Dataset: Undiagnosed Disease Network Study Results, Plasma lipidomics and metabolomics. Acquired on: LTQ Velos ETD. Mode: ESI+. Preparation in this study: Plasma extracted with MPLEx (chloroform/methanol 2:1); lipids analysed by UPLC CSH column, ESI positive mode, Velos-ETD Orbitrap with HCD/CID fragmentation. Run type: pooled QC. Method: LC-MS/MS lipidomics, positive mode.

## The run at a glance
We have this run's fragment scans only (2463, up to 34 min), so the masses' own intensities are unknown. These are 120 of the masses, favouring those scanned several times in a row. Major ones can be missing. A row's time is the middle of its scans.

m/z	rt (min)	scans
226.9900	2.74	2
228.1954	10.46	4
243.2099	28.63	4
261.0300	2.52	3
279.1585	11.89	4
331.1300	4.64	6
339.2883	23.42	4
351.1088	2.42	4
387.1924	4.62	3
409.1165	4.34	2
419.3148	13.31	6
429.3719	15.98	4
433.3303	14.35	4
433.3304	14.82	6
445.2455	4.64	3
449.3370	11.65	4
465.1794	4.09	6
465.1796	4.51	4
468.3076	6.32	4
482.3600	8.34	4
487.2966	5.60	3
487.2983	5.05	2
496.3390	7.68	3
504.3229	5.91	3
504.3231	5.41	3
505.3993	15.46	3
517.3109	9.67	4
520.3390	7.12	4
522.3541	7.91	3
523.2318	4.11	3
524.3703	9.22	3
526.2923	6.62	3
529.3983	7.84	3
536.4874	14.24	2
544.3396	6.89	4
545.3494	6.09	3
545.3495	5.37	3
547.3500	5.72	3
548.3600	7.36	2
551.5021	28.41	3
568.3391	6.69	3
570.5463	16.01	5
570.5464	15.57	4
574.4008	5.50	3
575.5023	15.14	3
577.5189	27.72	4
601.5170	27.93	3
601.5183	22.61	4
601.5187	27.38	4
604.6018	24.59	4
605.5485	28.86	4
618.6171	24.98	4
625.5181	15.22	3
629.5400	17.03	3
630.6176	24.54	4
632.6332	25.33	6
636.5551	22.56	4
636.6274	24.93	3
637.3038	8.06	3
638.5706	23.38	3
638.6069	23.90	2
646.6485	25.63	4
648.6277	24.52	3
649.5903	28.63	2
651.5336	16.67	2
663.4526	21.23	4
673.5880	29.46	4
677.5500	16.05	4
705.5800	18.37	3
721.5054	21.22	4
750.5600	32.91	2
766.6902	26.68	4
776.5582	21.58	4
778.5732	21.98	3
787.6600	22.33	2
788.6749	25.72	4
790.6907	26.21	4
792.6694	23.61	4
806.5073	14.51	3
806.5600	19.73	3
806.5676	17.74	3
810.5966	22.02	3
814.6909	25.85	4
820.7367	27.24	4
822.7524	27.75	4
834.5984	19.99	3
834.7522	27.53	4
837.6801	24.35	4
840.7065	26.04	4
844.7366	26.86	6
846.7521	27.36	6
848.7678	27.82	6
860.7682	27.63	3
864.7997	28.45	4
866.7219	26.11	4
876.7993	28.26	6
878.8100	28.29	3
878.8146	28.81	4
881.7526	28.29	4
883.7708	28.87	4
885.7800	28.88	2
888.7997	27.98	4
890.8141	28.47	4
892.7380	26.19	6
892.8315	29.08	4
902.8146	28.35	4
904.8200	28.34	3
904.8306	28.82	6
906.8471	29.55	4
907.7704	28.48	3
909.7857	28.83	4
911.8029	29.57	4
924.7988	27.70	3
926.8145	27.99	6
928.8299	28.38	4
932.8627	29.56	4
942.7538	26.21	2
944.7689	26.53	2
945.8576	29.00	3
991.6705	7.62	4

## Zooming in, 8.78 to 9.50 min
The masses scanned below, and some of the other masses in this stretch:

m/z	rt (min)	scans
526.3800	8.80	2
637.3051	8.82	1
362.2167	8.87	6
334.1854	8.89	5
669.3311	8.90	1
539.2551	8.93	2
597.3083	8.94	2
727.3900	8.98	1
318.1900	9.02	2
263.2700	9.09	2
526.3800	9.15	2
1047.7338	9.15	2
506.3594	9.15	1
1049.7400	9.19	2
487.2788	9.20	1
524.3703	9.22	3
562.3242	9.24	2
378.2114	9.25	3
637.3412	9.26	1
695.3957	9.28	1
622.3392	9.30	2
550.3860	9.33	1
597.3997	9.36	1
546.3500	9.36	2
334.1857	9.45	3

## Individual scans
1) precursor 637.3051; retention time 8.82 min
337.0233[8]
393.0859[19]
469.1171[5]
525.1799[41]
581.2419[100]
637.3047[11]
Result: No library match. Candidate ion formulas, none certain: C28H46N4NaO11+ 0.18. Precursor loses C4H8 to 581.2419.

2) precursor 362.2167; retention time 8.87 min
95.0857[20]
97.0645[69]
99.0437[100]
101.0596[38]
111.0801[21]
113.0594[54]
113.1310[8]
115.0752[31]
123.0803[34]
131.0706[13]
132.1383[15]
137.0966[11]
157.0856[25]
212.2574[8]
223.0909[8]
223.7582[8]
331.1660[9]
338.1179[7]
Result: Likely formula C17H28O7 ([M+NH4]+, ion C17H32NO7+).
Peak formulas, by exact mass:
95.0857 = C7H11+
97.0645 = C6H9O+
99.0437 = C5H7O2+
101.0596 = C5H9O2+
111.0801 = C7H11O+
113.0594 = C6H9O2+
115.0752 = C6H11O2+
123.0803 = C8H11O+
131.0706 = C6H11O3+
137.0966 = C9H13O+
157.0856 = C8H13O3+

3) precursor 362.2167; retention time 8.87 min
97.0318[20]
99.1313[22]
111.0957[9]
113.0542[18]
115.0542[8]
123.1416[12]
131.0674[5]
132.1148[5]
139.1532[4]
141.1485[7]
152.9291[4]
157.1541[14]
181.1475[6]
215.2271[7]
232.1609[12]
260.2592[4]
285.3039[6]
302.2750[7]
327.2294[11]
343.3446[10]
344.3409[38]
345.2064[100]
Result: Composition C17H32NO7+; not identified further. A better scan would help confirm this.

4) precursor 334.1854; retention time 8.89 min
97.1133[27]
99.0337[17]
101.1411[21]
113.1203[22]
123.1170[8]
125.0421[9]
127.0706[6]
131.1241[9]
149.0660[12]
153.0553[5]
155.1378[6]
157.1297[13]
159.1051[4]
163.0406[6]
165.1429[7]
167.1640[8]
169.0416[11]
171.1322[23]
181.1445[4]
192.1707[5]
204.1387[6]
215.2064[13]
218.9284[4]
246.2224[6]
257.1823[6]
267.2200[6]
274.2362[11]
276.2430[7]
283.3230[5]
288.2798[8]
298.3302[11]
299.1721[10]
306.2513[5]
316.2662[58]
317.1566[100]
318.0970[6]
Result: Composition C15H28NO7+; not identified further. A better scan would help confirm this.

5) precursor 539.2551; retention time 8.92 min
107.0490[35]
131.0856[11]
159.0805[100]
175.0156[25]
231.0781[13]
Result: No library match. Candidate ion formulas, none certain: C31H40O6P+ 0.50. Top candidate: [M+H]+ of C31H39O6P. If C31H40O6P+: assigned product ions: 231.0781 C10H16O4P+, 175.0156 C6H8O4P+, 159.0805 C11H11O+, 131.0856 C10H11+, 107.0490 C7H7O+.

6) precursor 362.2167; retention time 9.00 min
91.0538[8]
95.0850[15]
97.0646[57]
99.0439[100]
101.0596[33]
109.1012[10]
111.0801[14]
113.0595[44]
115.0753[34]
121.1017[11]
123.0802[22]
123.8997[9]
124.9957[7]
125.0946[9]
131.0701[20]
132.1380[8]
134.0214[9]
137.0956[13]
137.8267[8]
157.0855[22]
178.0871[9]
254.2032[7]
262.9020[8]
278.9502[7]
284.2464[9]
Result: Likely formula C17H28O7 ([M+NH4]+, ion C17H32NO7+).
Peak formulas, by exact mass:
91.0538 = C7H7+
95.0850 = C7H11+
97.0646 = C6H9O+
99.0439 = C5H7O2+
101.0596 = C5H9O2+
109.1012 = C8H13+
111.0801 = C7H11O+
113.0595 = C6H9O2+
115.0753 = C6H11O2+
121.1017 = C9H13+
123.0802 = C8H11O+
131.0701 = C6H11O3+
137.0956 = C9H13O+
157.0855 = C8H13O3+

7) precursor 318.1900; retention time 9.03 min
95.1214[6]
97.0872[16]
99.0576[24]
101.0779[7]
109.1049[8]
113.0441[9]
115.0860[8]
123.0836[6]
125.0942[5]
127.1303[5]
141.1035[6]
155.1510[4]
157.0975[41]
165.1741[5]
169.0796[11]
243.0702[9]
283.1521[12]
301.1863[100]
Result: Composition C15H28NO6+; not identified further. A better scan would help confirm this.

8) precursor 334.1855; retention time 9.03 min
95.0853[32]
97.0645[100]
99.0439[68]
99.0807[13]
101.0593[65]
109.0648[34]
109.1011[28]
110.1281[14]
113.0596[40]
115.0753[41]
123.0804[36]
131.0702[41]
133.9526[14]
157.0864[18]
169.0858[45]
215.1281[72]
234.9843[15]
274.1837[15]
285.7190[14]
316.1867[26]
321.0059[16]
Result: Ion formula probably C15H28NO7+. The call may need more than this one scan.
Peak formulas, by exact mass:
95.0853 = C7H11+
97.0645 = C6H9O+
99.0439 = C5H7O2+
99.0807 = C6H11O+
101.0593 = C5H9O2+
109.0648 = C7H9O+
109.1011 = C8H13+
113.0596 = C6H9O2+
115.0753 = C6H11O2+
123.0804 = C8H11O+
131.0702 = C6H11O3+
157.0864 = C8H13O3+ loss of C7H15NO4
169.0858 = C9H13O3+ loss of C6H15NO4
215.1281 = C11H19O4+ loss of C4H9NO3

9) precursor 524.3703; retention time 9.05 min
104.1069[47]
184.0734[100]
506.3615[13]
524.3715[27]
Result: Level 3: LPC 18:0 | C26H54NO7P | [M+H]+.
Peak formulas, by exact mass:
104.1069 = C5H14NO+
184.0734 = C5H15NO4P+
506.3615 = C26H53NO6P+ loss of H2O
524.3715 = C26H55NO7P+ (precursor)

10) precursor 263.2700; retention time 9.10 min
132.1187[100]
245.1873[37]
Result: Ion formula probably C14H35N2O2+. A better scan would help confirm this. Much of the strong signal is not assigned to this ion.

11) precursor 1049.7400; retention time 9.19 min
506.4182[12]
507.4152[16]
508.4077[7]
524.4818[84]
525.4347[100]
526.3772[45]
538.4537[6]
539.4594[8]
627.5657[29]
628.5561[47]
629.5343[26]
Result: Composition C52H109N2O14P2+; not identified further. The selected precursor is its M+2 isotope peak.

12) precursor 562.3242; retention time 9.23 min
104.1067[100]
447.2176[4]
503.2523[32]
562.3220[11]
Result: Comes out with scan 9, and the two masses fit one molecule, C26H54NO7P, as [M+H]+ there and [M+K]+ here. Tentatively the lipid LPC 18:0 (C26H54NO7P, [M+K]+).
Peak formulas, by exact mass:
104.1067 = C5H14NO+
503.2523 = C23H45KO7P+ loss of C3H9N
562.3220 = C26H54KNO7P+ (precursor)

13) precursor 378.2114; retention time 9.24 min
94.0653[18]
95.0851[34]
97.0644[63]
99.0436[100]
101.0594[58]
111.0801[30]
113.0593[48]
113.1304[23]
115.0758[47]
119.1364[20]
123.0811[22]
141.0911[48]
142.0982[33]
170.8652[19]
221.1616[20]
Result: Ion formula probably C17H32NO8+. The call may need more than this one scan.
Peak formulas, by exact mass:
95.0851 = C7H11+
97.0644 = C6H9O+
99.0436 = C5H7O2+
101.0594 = C5H9O2+
111.0801 = C7H11O+
113.0593 = C6H9O2+
115.0758 = C6H11O2+
123.0811 = C8H11O+
141.0911 = C8H13O2+

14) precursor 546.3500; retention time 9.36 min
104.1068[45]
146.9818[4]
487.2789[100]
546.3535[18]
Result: Likely the lipid LPC 18:0 (C26H54NO7P, [M+Na]+).
Peak formulas, by exact mass:
104.1068 = C5H14NO+
146.9818 = C2H5NaO4P+
487.2789 = C23H45NaO7P+ loss of C3H9N
546.3535 = C26H54NNaO7P+ (precursor)

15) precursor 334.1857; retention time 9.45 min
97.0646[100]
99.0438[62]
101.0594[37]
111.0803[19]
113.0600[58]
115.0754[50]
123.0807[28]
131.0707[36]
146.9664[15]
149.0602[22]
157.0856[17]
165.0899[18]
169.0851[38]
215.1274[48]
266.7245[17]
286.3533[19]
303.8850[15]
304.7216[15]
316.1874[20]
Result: Ion formula probably C15H28NO7+. The call may need more than this one scan.
Peak formulas, by exact mass:
97.0646 = C6H9O+
99.0438 = C5H7O2+
101.0594 = C5H9O2+
111.0803 = C7H11O+
113.0600 = C6H9O2+
115.0754 = C6H11O2+
123.0807 = C8H11O+
131.0707 = C6H11O3+
149.0602 = C9H9O2+
157.0856 = C8H13O3+ loss of C7H15NO4
165.0899 = C10H13O2+
169.0851 = C9H13O3+ loss of C6H15NO4
215.1274 = C11H19O4+ loss of C4H9NO3

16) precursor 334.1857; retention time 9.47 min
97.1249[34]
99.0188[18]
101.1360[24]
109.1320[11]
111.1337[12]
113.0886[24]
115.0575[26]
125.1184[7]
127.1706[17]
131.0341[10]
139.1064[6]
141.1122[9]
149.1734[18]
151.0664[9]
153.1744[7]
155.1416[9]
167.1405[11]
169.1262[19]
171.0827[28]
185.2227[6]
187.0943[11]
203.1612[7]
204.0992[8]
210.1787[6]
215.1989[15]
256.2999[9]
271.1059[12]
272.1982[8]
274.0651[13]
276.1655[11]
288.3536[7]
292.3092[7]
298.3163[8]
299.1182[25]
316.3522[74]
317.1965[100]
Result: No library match. Formula: undetermined. By mass alone: 131.0341 C5H7O4+, 99.0188 C3H3N2O2+.

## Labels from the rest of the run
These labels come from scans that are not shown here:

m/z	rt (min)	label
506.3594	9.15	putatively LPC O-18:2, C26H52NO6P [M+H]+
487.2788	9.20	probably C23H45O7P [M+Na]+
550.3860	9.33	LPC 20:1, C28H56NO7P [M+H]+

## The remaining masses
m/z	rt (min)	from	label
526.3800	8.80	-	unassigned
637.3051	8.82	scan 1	unassigned
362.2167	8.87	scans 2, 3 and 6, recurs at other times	probably C17H28O7 [M+NH4]+ (perhaps background, or a peak's tail)
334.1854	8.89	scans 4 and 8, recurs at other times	probably C15H28NO7+ (perhaps background, or a peak's tail)
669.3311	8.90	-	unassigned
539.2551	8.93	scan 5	unassigned
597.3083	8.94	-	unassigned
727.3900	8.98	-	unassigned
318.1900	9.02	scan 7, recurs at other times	probably C15H28NO6+ (perhaps background, or a peak's tail)
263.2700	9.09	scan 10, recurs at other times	tentatively C14H35N2O2+ (the spectrum may be mixed) (perhaps background, or a peak's tail)
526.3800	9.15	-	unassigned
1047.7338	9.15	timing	probably [2M+H]+ of the molecule that gives 524.3703 (LPC 18:0)
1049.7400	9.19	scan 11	perhaps an isotope peak of C52H109N2O14P2+
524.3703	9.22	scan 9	LPC 18:0, C26H54NO7P [M+H]+
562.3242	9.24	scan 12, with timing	probably [M+K]+ of the molecule that gives 524.3703 (LPC 18:0)
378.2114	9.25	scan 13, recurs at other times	tentatively C17H32NO8+ (perhaps background, or a peak's tail)
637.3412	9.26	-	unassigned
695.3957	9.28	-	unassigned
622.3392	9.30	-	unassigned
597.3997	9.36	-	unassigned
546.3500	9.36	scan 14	likely LPC 18:0, C26H54NO7P [M+Na]+
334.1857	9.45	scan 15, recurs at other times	tentatively C15H28NO7+ (perhaps background, or a peak's tail)

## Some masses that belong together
- At 9.22 min, 3 masses probably come from one molecule, LPC 18:0 (C26H54NO7P): 524.3703 [M+H]+, 562.3242 [M+K]+ and 1047.7338 [2M+H]+.